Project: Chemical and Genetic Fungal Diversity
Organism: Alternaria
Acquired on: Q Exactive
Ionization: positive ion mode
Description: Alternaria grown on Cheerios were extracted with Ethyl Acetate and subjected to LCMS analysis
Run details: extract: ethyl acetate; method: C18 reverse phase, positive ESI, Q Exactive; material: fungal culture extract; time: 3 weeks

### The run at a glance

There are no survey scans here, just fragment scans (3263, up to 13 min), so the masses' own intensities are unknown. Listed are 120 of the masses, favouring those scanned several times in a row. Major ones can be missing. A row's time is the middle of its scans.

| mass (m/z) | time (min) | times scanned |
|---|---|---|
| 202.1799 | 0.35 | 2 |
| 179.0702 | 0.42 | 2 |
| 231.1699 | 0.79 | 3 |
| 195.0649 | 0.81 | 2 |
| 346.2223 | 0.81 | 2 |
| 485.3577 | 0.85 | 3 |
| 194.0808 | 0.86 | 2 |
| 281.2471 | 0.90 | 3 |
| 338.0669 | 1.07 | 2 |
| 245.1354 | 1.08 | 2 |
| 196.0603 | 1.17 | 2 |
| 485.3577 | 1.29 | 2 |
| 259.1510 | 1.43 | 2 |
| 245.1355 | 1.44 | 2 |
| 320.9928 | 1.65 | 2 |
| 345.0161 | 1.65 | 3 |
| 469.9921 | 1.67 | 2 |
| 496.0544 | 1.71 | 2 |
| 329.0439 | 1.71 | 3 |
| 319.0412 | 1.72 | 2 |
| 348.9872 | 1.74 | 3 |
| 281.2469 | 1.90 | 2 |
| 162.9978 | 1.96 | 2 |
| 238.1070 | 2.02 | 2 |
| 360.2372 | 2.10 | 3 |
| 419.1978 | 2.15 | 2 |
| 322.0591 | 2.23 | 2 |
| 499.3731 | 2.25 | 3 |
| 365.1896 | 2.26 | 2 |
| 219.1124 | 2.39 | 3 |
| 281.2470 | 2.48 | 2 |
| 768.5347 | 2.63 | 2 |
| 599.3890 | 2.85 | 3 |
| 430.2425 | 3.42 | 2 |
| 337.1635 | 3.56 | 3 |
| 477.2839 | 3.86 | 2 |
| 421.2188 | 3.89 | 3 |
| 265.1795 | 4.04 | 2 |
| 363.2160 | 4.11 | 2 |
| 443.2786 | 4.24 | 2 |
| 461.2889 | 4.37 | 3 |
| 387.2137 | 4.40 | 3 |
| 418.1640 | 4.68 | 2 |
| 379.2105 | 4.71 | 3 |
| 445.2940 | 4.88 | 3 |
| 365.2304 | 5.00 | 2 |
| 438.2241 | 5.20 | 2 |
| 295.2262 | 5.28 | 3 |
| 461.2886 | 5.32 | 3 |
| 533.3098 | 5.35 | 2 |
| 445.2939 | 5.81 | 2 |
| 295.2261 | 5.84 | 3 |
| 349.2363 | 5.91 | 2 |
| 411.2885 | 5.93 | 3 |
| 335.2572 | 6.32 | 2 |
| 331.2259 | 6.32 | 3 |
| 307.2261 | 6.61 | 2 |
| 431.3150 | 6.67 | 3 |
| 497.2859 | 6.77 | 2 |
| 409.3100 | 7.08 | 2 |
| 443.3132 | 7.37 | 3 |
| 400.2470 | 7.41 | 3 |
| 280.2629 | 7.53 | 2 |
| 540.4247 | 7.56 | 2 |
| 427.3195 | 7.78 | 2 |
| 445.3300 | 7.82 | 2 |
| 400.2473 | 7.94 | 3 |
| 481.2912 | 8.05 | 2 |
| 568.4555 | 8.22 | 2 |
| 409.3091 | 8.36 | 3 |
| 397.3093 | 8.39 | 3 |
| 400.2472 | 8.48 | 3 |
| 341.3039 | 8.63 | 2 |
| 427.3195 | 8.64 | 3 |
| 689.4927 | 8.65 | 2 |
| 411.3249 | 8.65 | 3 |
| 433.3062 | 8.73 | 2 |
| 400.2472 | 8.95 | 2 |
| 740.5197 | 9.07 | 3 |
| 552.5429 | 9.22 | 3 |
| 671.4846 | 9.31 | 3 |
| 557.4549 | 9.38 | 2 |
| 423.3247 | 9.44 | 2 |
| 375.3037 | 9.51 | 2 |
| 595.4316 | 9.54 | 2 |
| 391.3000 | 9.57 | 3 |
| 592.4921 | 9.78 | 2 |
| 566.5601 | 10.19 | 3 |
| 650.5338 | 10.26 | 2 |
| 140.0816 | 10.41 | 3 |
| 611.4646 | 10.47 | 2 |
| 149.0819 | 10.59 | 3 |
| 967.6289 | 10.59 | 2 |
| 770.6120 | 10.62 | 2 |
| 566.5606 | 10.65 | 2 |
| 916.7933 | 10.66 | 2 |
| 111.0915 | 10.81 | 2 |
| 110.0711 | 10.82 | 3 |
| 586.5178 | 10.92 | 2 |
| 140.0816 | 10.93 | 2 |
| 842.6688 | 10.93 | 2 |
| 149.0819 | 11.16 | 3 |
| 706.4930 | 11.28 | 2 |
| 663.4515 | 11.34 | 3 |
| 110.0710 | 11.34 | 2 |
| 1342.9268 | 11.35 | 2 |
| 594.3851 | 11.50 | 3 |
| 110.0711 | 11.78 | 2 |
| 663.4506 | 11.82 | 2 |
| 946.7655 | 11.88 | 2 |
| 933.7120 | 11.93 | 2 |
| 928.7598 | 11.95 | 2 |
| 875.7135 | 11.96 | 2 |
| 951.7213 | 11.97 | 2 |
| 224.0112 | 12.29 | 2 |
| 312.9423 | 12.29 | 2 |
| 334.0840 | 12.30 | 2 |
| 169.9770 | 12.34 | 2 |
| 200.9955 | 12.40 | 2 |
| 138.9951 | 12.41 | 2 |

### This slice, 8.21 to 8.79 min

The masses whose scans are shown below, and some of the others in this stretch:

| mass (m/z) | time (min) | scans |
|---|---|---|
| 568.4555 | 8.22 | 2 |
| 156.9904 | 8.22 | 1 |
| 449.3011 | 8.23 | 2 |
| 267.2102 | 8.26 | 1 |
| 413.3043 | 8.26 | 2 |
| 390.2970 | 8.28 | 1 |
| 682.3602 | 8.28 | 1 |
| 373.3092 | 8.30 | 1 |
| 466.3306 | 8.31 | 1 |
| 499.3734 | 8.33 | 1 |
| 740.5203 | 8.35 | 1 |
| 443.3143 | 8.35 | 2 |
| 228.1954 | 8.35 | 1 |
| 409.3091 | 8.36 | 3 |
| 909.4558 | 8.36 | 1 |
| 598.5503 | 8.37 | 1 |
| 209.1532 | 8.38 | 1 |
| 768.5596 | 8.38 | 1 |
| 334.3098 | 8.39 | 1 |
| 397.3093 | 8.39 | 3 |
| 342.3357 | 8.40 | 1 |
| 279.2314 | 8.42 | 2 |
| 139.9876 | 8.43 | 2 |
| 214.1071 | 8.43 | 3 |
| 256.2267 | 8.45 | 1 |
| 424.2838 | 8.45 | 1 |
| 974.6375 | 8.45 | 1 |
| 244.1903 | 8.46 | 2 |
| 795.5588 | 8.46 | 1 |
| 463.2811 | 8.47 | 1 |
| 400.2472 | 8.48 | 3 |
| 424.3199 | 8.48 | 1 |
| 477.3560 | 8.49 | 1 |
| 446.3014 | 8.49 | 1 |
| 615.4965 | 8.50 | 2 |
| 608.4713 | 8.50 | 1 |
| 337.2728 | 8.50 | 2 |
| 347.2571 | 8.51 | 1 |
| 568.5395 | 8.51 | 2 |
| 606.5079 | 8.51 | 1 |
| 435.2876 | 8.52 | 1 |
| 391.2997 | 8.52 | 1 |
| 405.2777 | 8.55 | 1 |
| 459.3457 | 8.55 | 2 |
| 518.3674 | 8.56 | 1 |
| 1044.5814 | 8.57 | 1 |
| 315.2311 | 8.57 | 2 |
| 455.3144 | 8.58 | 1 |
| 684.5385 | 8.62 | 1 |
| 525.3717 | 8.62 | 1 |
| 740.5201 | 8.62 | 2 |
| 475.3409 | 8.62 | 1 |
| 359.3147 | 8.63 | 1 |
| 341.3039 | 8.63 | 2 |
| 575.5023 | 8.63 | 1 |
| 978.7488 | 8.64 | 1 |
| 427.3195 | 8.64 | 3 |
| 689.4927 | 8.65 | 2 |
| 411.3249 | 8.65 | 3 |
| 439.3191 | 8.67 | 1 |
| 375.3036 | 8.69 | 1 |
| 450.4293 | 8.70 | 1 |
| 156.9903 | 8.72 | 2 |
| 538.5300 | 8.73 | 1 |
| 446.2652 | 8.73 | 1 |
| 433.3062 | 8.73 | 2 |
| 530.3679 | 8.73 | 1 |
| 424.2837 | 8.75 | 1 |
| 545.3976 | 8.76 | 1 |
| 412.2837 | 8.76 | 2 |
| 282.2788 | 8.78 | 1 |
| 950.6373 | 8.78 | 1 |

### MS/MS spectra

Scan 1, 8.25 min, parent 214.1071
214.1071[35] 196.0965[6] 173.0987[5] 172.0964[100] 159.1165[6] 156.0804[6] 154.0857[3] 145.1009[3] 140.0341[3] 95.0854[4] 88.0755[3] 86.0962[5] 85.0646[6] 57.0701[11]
Composition C10H16NO4+; not identified further. Estimated probability 1.00.
Fragment ions: 57.0701: C4H9+; 85.0646: C5H9O+; 86.0962: C5H12N+; 172.0964: C8H14NO3+ (loss of C2H2O); 196.0965: C10H14NO3+ (loss of H2O); 214.1071: precursor

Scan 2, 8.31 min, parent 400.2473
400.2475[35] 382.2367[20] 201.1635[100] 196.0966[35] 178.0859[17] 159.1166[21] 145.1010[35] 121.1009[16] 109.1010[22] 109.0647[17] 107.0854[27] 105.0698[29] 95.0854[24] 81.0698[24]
Level 3: C24H33NO4 | [M+H]+ | Altersetin or isomer | N1=C(O)C(=C(O)C2(C)C(C=CC=CC)C=CC3CC(C)CCC32)C(=O)C1C(C)O Could also be CC=CC=CC1C=CC2CC(C)CCC2C1(C)C(=O)c1c(O)[nH]c(C(C)O)c1O.
Fragment ions: 81.0698: C6H9+; 95.0854: C7H11+; 105.0698: C8H9+; 107.0854: C8H11+; 109.1010: C8H13+; 145.1010: C11H13+; 159.1166: C12H15+; 178.0859: C10H12NO2+; 196.0966: C10H14NO3+; 201.1635: C15H21+; 382.2367: C24H32NO3+ (loss of H2O); 400.2475: precursor

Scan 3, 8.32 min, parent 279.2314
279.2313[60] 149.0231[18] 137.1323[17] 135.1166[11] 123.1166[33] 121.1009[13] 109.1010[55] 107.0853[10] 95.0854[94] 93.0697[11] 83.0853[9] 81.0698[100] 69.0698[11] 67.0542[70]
Composition C18H31O2+; not identified further. Estimated probability 1.00. Class: Fatty Acyls.
Fragment ions: 67.0542: C5H7+; 69.0698: C5H9+; 81.0698: C6H9+; 83.0853: C6H11+; 93.0697: C7H9+; 95.0854: C7H11+; 107.0853: C8H11+; 109.1010: C8H13+; 123.1166: C9H15+; 135.1166: C10H15+; 137.1323: C10H17+; 279.2313: precursor

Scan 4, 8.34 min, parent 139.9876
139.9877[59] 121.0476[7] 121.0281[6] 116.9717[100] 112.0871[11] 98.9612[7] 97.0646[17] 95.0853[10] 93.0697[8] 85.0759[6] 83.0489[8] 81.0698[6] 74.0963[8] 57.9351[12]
No annotation.

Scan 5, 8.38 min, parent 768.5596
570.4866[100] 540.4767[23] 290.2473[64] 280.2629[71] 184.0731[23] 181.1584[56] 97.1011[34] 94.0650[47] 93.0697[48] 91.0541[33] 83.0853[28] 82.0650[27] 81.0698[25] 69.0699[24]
Fragments with one fitting formula: 97.1011 C7H13+, 94.0650 C6H8N+, 93.0697 C7H9+, 91.0541 C7H7+, 83.0853 C6H11+, 82.0650 C5H8N+, 81.0698 C6H9+, 69.0699 C5H9+. Possible markers: 91.0541 (benzyl or tropylium).

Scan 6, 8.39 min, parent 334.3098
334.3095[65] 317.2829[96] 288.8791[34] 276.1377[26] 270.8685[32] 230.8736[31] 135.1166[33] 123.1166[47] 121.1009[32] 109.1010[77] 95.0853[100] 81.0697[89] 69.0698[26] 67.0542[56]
Composition C22H40NO+; not identified further. Estimated probability 1.00.
Fragment ions: 67.0542: C5H7+; 69.0698: C5H9+; 81.0697: C6H9+; 95.0853: C7H11+; 109.1010: C8H13+; 123.1166: C9H15+; 135.1166: C10H15+; 317.2829: C22H37O+ (loss of NH3); 334.3095: precursor

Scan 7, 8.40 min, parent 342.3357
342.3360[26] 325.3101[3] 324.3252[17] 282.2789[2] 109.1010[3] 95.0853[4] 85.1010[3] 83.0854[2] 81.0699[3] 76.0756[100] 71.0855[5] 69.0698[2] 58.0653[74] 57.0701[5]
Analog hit: Lauric isopropanolamide | CCCCCCCCCCCC(=O)NCC(C)O | [M+H]+ | delta +84.0939 | +C6H12. So [M+H]+ of C21H43NO2. Suggests C6H12 more (longer chain).
Fragment ions: 57.0701: C4H9+; 58.0653: C3H8N+; 69.0698: C5H9+; 71.0855: C5H11+; 76.0756: C3H10NO+; 81.0699: C6H9+; 83.0854: C6H11+; 85.1010: C6H13+; 95.0853: C7H11+; 109.1010: C8H13+; 324.3252: C21H42NO+ (loss of H2O); 325.3101: C21H41O2+ (loss of NH3); 342.3360: precursor

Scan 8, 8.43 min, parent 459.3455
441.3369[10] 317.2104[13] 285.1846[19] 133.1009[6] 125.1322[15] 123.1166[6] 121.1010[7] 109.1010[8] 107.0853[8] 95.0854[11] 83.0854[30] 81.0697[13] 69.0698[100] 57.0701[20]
Composition C29H47O4+; not identified further. Estimated probability 1.00.
Fragment ions: 57.0701: C4H9+; 69.0698: C5H9+; 81.0697: C6H9+; 83.0854: C6H11+; 95.0854: C7H11+; 107.0853: C8H11+; 109.1010: C8H13+; 123.1166: C9H15+; 125.1322: C9H17+; 133.1009: C10H13+; 285.1846: C19H25O2+; 317.2104: C20H29O3+; 441.3369: C29H45O3+ (loss of H2O)

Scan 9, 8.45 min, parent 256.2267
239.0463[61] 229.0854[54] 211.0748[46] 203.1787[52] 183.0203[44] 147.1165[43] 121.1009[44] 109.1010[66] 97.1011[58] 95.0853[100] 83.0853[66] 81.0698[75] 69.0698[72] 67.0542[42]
Likely formula C15H26O2 ([M+NH4]+, ion C15H30NO2+). Estimated probability 0.84.
Fragment ions: 67.0542: C5H7+; 69.0698: C5H9+; 81.0698: C6H9+; 83.0853: C6H11+; 95.0853: C7H11+; 97.1011: C7H13+; 109.1010: C8H13+; 203.1787: C15H23+ (loss of 2 H2O + NH3)

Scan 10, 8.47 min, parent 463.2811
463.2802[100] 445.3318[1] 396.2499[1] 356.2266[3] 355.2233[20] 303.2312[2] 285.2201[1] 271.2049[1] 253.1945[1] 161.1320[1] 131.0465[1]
Likely formula C28H40O4 ([M+Na]+, ion C28H40NaO4+). Estimated probability 0.82.
Ranked candidates for C28H40O4 [M+Na]+: 43% Jiangxienone, CC(C)C(C)C=CC(C)C1CCC2C(=CC(=O)OC3(C)CCC=CC3=O)C(=O)CCC21C; 57% none of these
Fragment ions: 131.0465: C7H8NaO+; 303.2312: C20H31O2+; 355.2233: C21H32NaO3+; 463.2802: precursor

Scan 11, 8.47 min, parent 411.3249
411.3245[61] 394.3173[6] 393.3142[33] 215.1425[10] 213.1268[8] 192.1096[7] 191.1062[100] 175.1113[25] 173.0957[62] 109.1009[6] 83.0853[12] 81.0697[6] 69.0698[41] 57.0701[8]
[M+H]+ of C28H42O2; a weak lead is CC(C)C(C)C=CC(C)C1CCC2C3=C(CCC21C)C1(C)CCC(O)CC1=CC3=O or something close to it. Estimated probability 0.50.
Ranked candidates: 36% CC(C)C(C)C=CC(C)C1CCC2C3=C(CCC21C)C1(C)CCC(O)CC1=CC3=O as [M+H]+; 5% Ergosterol peroxide, CC(C)C(C)C=CC(C)C1CCC2C1(C)CCC1C23C=CC2(CC(O)CCC12C)OO3 as [M+H-H2O]+; 59% none of these
Fragment ions: 57.0701: C4H9+; 69.0698: C5H9+; 81.0697: C6H9+; 83.0853: C6H11+; 109.1009: C8H13+; 173.0957: C12H13O+; 175.1113: C12H15O+; 191.1062: C12H15O2+; 213.1268: C15H17O+; 215.1425: C15H19O+; 393.3142: C28H41O+ (loss of H2O); 411.3245: precursor

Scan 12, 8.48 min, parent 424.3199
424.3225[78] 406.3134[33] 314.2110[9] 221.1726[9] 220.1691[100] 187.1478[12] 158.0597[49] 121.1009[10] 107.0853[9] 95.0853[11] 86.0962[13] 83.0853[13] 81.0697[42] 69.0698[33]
Likely formula C28H41NO2 ([M+H]+, ion C28H42NO2+). Estimated probability 0.81.
Ranked candidates for C28H41NO2 [M+H]+: 16% CC1=CC2C3C(C=CC4C(C)CC(C)CC43C)C(=O)C23C(=O)NC(CC(C)C)C3C1C (in silico); 84% none of these
Fragment ions: 69.0698: C5H9+; 81.0697: C6H9+; 83.0853: C6H11+; 86.0962: C5H12N+; 95.0853: C7H11+; 107.0853: C8H11+; 158.0597: C10H8NO+; 187.1478: C14H19+; 220.1691: C14H22NO+; 314.2110: C20H28NO2+; 424.3225: precursor

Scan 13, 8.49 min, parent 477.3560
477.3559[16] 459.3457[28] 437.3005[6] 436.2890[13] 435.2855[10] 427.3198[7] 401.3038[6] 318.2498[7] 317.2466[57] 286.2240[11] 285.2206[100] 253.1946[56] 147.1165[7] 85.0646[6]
Composition C29H49O5+; not identified further. Estimated probability 0.99.
Fragment ions: 85.0646: C5H9O+; 147.1165: C11H15+; 253.1946: C19H25+; 285.2206: C20H29O+; 317.2466: C21H33O2+; 401.3038: C26H41O3+ (loss of C3H8O2); 427.3198: C28H43O3+; 459.3457: C29H47O4+ (loss of H2O); 477.3559: precursor

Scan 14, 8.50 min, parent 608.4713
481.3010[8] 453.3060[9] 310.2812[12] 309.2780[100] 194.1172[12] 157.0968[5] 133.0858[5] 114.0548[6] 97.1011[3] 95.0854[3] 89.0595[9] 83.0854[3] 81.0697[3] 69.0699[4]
Likely formula C32H62O9 ([M+NH4]+, ion C32H66NO9+). Estimated probability 1.00. Class: Fatty Acyls.
Ranked candidates for C32H62O9 [M+NH4]+: 18% CCCCCCCCC=CCCCCCCCC(=O)OCCOCCOCCOCCOCCOCCOCCO (in silico); 82% none of these
Fragment ions: 194.1172: C11H16NO2+; 309.2780: C20H37O2+; 453.3060: C22H45O9+

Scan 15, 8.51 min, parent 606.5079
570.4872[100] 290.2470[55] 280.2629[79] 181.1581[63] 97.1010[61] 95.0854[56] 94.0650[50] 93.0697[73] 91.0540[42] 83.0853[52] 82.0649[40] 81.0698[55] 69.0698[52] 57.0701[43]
Tentative composition C37H68NO5+. Estimated probability 0.77.
Fragment ions: 57.0701: C4H9+; 69.0698: C5H9+; 81.0698: C6H9+; 82.0649: C5H8N+; 83.0853: C6H11+; 91.0540: C7H7+; 93.0697: C7H9+; 94.0650: C6H8N+; 95.0854: C7H11+; 97.1010: C7H13+; 181.1581: C12H21O+; 280.2629: C18H34NO+; 290.2470: C19H32NO+; 570.4872: C37H64NO3+ (loss of 2 H2O)

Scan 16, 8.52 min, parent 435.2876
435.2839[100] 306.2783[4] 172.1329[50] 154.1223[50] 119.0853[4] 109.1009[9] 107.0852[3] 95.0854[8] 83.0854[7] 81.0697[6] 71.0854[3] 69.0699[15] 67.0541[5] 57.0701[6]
Fragments with one fitting formula: 172.1329 C9H18NO2+, 154.1223 C9H16NO+, 119.0853 C9H11+, 109.1009 C8H13+, 107.0852 C8H11+, 95.0854 C7H11+, 83.0854 C6H11+, 81.0697 C6H9+, 71.0854 C5H11+, 69.0699 C5H9+, 67.0541 C5H7+, 57.0701 C4H9+. Formula candidates: C21H43N2O5S+, score 0.31.

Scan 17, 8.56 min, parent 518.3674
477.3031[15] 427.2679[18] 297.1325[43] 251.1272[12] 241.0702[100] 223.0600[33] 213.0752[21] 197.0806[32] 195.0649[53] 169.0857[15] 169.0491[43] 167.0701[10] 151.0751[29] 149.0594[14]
Likely formula C27H48O8 ([M+NH4]+, ion C27H52NO8+). Estimated probability 0.94.
Fragment ions: 149.0594: C9H9O2+; 151.0751: C9H11O2+; 167.0701: C9H11O3+; 169.0491: C8H9O4+; 169.0857: C9H13O3+; 195.0649: C10H11O4+; 197.0806: C10H13O4+; 213.0752: C10H13O5+; 223.0600: C11H11O5+; 241.0702: C11H13O6+; 251.1272: C14H19O4+

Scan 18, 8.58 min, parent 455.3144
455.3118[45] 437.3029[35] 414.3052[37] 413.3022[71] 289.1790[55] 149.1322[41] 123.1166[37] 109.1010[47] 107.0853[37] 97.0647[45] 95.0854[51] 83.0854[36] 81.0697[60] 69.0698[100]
Composition C29H43O4+; not identified further. Estimated probability 1.00.
Fragment ions: 69.0698: C5H9+; 81.0697: C6H9+; 83.0854: C6H11+; 95.0854: C7H11+; 97.0647: C6H9O+; 107.0853: C8H11+; 109.1010: C8H13+; 123.1166: C9H15+; 149.1322: C11H17+; 289.1790: C18H25O3+; 437.3029: C29H41O3+ (loss of H2O); 455.3118: precursor

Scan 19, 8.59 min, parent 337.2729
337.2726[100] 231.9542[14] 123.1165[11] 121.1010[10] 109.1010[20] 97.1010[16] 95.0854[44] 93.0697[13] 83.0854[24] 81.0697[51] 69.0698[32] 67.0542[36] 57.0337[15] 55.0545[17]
Tentatively the lipid MG 18:2 (C21H38O4, [M+H-H2O]+). Estimated probability 0.70.
Fragment ions: 55.0545: C4H7+; 57.0337: C3H5O+; 67.0542: C5H7+; 69.0698: C5H9+; 81.0697: C6H9+; 83.0854: C6H11+; 93.0697: C7H9+; 95.0854: C7H11+; 97.1010: C7H13+; 109.1010: C8H13+; 123.1165: C9H15+; 337.2726: precursor

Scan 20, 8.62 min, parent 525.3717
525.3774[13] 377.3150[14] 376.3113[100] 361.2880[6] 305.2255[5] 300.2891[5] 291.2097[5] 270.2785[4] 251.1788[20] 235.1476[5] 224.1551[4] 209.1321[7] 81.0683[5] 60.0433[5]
Formula candidates: C29H53N2O4S+, score 0.14.

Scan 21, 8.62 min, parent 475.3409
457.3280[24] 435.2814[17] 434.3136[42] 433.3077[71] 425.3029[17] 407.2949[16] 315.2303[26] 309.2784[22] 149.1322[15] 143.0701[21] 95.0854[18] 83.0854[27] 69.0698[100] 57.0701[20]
Tentative composition C29H47O5+. Estimated probability 0.67.
Fragment ions: 57.0701: C4H9+; 69.0698: C5H9+; 83.0854: C6H11+; 95.0854: C7H11+; 143.0701: C7H11O3+; 149.1322: C11H17+; 309.2784: C20H37O2+; 315.2303: C21H31O2+; 407.2949: C28H39O2+; 425.3029: C28H41O3+

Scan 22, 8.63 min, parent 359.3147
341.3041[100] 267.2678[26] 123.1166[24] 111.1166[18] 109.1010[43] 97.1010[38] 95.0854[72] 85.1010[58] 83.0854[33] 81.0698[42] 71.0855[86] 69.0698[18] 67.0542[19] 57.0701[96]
Likely formula C21H42O4 ([M+H]+, ion C21H43O4+). Estimated probability 0.99.
Fragment ions: 57.0701: C4H9+; 67.0542: C5H7+; 69.0698: C5H9+; 71.0855: C5H11+; 81.0698: C6H9+; 83.0854: C6H11+; 85.1010: C6H13+; 95.0854: C7H11+; 97.1010: C7H13+; 109.1010: C8H13+; 111.1166: C8H15+; 123.1166: C9H15+; 267.2678: C18H35O+ (loss of C3H8O3); 341.3041: C21H41O3+ (loss of H2O)

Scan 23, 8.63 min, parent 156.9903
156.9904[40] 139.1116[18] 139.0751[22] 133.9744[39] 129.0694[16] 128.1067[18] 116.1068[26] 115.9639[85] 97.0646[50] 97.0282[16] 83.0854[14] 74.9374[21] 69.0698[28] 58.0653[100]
Not annotated.

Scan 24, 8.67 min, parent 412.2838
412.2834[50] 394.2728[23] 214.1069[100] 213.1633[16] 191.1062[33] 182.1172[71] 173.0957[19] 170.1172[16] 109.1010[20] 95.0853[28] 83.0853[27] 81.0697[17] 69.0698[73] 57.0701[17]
Likely formula C26H37NO3 ([M+H]+, ion C26H38NO3+). Estimated probability 0.79.
Fragment ions: 57.0701: C4H9+; 69.0698: C5H9+; 81.0697: C6H9+; 83.0853: C6H11+; 95.0853: C7H11+; 109.1010: C8H13+; 170.1172: C9H16NO2+; 173.0957: C12H13O+; 182.1172: C10H16NO2+; 191.1062: C12H15O2+; 213.1633: C16H21+; 394.2728: C26H36NO2+ (loss of H2O); 412.2834: precursor

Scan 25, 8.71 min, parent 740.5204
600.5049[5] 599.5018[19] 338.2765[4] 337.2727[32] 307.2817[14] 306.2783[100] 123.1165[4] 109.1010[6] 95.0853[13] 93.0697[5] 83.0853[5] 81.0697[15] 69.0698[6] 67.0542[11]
Likely formula C41H74NO8P ([M+H]+, ion C41H75NO8P+). Estimated probability 0.99.
Fragment ions: 67.0542: C5H7+; 69.0698: C5H9+; 81.0697: C6H9+; 83.0853: C6H11+; 93.0697: C7H9+; 95.0853: C7H11+; 109.1010: C8H13+; 123.1165: C9H15+; 306.2783: C20H36NO+; 337.2727: C21H37O3+; 599.5018: C39H67O4+

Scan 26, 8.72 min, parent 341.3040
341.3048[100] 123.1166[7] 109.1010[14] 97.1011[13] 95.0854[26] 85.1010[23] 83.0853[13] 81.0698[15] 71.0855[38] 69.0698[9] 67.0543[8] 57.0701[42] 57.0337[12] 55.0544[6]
Elutes with scan 22, and together they fit one molecule, C21H42O4, as [M+H]+ there and [M+H-H2O]+ here. Probably MG 18:0, C21H42O4, as [M+H-H2O]+. Estimated probability 0.80.
Fragment ions: 55.0544: C4H7+; 57.0337: C3H5O+; 57.0701: C4H9+; 67.0543: C5H7+; 69.0698: C5H9+; 71.0855: C5H11+; 81.0698: C6H9+; 83.0853: C6H11+; 85.1010: C6H13+; 95.0854: C7H11+; 97.1011: C7H13+; 109.1010: C8H13+; 123.1166: C9H15+; 341.3048: precursor

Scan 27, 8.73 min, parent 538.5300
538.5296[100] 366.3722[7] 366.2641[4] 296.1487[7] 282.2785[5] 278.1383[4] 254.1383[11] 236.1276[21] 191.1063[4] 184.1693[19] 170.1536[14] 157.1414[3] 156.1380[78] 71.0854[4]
Likely formula C33H67N3O2 ([M+H]+, ion C33H68N3O2+). Estimated probability 0.82. Class: Fatty Acyls.
Fragment ions: 71.0854: C5H11+; 156.1380: C9H18NO+; 170.1536: C10H20NO+; 184.1693: C11H22NO+; 191.1063: C12H15O2+; 282.2785: C18H36NO+; 366.3722: C24H48NO+; 538.5296: precursor

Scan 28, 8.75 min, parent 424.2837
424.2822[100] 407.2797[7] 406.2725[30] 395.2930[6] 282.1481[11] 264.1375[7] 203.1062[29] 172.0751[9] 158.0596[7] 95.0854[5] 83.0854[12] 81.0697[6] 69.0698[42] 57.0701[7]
Likely formula C27H37NO3 ([M+H]+, ion C27H38NO3+). Estimated probability 0.79.
Fragment ions: 57.0701: C4H9+; 69.0698: C5H9+; 81.0697: C6H9+; 83.0854: C6H11+; 95.0854: C7H11+; 158.0596: C10H8NO+; 172.0751: C11H10NO+; 203.1062: C13H15O2+; 264.1375: C18H18NO+; 282.1481: C18H20NO2+; 406.2725: C27H36NO2+ (loss of H2O); 424.2822: precursor

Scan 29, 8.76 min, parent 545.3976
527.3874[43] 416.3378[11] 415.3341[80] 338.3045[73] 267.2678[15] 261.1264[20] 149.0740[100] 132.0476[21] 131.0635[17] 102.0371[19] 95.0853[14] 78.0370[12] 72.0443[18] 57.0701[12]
Likely formula C29H56N2O5S ([M+H]+, ion C29H57N2O5S+). Estimated probability 0.96. Class: Fatty Acyls.
Ranked candidates for C29H56N2O5S [M+H]+: 21% CCCCCCCCCCCCCCCCCC(=O)SCCNC(=O)CCNC(=O)C(O)C(C)(C)CO (in silico); 79% none of these
Fragment ions: 57.0701: C4H9+; 72.0443: C3H6NO+; 78.0370: C2H8NS+; 95.0853: C7H11+; 102.0371: C4H8NS+; 131.0635: C5H11N2S+; 132.0476: C5H10NOS+; 149.0740: C5H13N2OS+; 267.2678: C18H35O+; 338.3045: C21H40NO2+; 415.3341: C23H47N2O2S+; 527.3874: C29H55N2O4S+ (loss of H2O)

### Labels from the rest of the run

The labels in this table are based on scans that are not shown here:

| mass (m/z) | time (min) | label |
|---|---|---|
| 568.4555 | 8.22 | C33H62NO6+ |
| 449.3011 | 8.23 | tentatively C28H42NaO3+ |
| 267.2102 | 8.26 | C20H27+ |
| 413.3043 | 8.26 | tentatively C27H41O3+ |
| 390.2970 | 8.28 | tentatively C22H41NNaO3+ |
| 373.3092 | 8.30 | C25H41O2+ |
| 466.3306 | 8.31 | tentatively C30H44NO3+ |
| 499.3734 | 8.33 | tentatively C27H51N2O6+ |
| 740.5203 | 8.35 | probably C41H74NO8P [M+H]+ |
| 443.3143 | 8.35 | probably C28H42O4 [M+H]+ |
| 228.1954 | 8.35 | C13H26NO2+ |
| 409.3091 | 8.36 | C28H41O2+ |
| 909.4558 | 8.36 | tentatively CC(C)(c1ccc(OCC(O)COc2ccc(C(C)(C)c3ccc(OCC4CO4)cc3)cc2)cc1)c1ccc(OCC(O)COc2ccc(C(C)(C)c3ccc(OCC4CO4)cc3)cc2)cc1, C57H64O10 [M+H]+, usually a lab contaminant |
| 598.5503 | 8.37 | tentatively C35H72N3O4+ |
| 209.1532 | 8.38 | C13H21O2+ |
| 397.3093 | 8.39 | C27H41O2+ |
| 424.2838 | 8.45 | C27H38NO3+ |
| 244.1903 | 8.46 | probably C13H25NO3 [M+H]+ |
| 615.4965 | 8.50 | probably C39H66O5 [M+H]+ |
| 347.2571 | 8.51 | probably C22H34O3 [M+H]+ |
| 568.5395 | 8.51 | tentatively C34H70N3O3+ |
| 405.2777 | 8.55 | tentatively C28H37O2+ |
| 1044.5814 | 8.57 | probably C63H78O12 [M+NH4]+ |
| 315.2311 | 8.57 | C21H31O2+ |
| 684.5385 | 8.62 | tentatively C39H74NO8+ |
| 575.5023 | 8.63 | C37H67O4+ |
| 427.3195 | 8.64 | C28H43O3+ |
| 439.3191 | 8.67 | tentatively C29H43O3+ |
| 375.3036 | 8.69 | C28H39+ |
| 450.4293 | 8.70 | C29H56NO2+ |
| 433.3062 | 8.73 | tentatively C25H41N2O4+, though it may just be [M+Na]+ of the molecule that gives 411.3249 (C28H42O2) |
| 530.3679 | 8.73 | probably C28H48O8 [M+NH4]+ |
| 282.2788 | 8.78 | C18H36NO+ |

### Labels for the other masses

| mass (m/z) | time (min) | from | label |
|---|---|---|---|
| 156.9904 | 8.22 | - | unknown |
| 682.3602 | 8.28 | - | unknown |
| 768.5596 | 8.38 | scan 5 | unknown |
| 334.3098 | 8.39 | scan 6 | C22H40NO+ |
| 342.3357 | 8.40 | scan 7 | probably C21H43NO2 [M+H]+ |
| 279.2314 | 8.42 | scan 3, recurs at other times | C18H31O2+ (perhaps background, or a peak's tail) |
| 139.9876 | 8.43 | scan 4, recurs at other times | unknown (perhaps background, or a peak's tail) |
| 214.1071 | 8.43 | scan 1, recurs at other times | C10H16NO4+ (perhaps background, or a peak's tail) |
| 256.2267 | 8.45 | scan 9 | probably C15H26O2 [M+NH4]+ |
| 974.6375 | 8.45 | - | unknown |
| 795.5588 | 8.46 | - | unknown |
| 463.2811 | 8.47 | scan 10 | probably C28H40O4 [M+Na]+ |
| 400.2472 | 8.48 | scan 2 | tentatively Altersetin or an isomer, C24H33NO4 [M+H]+ |
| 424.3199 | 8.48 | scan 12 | probably C28H41NO2 [M+H]+ |
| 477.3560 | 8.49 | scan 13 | C29H49O5+ |
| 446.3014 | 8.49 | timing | probably [M+Na]+ of the molecule that gives 424.3199 (C28H41NO2) |
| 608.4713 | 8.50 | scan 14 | probably C32H62O9 [M+NH4]+ |
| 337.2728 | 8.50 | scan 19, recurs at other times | tentatively MG 18:2, C21H38O4 [M+H-H2O]+ (perhaps background, or a peak's tail) |
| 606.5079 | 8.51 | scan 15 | tentatively C37H68NO5+ |
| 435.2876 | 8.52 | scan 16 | unknown |
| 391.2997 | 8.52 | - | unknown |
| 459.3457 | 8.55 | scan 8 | C29H47O4+ |
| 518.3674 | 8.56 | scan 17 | probably C27H48O8 [M+NH4]+ |
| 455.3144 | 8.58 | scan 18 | C29H43O4+ |
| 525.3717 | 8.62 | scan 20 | unknown |
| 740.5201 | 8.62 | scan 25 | probably C41H74NO8P [M+H]+ |
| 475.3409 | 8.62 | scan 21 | tentatively C29H47O5+ |
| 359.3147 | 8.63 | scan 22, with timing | probably [M+H]+ of the molecule that gives 341.3039 (likely MG 18:0) |
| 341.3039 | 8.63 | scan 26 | likely MG 18:0, C21H42O4 [M+H-H2O]+ |
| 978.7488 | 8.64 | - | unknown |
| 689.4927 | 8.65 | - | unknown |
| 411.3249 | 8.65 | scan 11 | tentatively CC(C)C(C)C=CC(C)C1CCC2C3=C(CCC21C)C1(C)CCC(O)CC1=CC3=O or an isomer, C28H42O2 [M+H]+ |
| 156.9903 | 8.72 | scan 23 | unknown |
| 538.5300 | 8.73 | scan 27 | probably C33H67N3O2 [M+H]+ |
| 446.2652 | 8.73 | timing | probably [M+Na]+ of the molecule that gives 424.2837 (C27H37NO3) |
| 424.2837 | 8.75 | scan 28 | probably C27H37NO3 [M+H]+ |
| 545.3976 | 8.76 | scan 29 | probably C29H56N2O5S [M+H]+ |
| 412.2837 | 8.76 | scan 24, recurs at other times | probably C26H37NO3 [M+H]+ (perhaps background, or a peak's tail) |
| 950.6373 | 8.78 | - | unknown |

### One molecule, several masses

- At 8.48 min, 2 masses probably come from one molecule, C28H41NO2: 424.3199 [M+H]+ and 446.3014 [M+Na]+.
- At 8.63 min, 2 masses probably come from one molecule, likely MG 18:0 (C21H42O4): 341.3039 [M+H-H2O]+ and 359.3147 [M+H]+.
- At 8.75 min, 2 masses probably come from one molecule, C27H37NO3: 424.2837 [M+H]+ and 446.2652 [M+Na]+.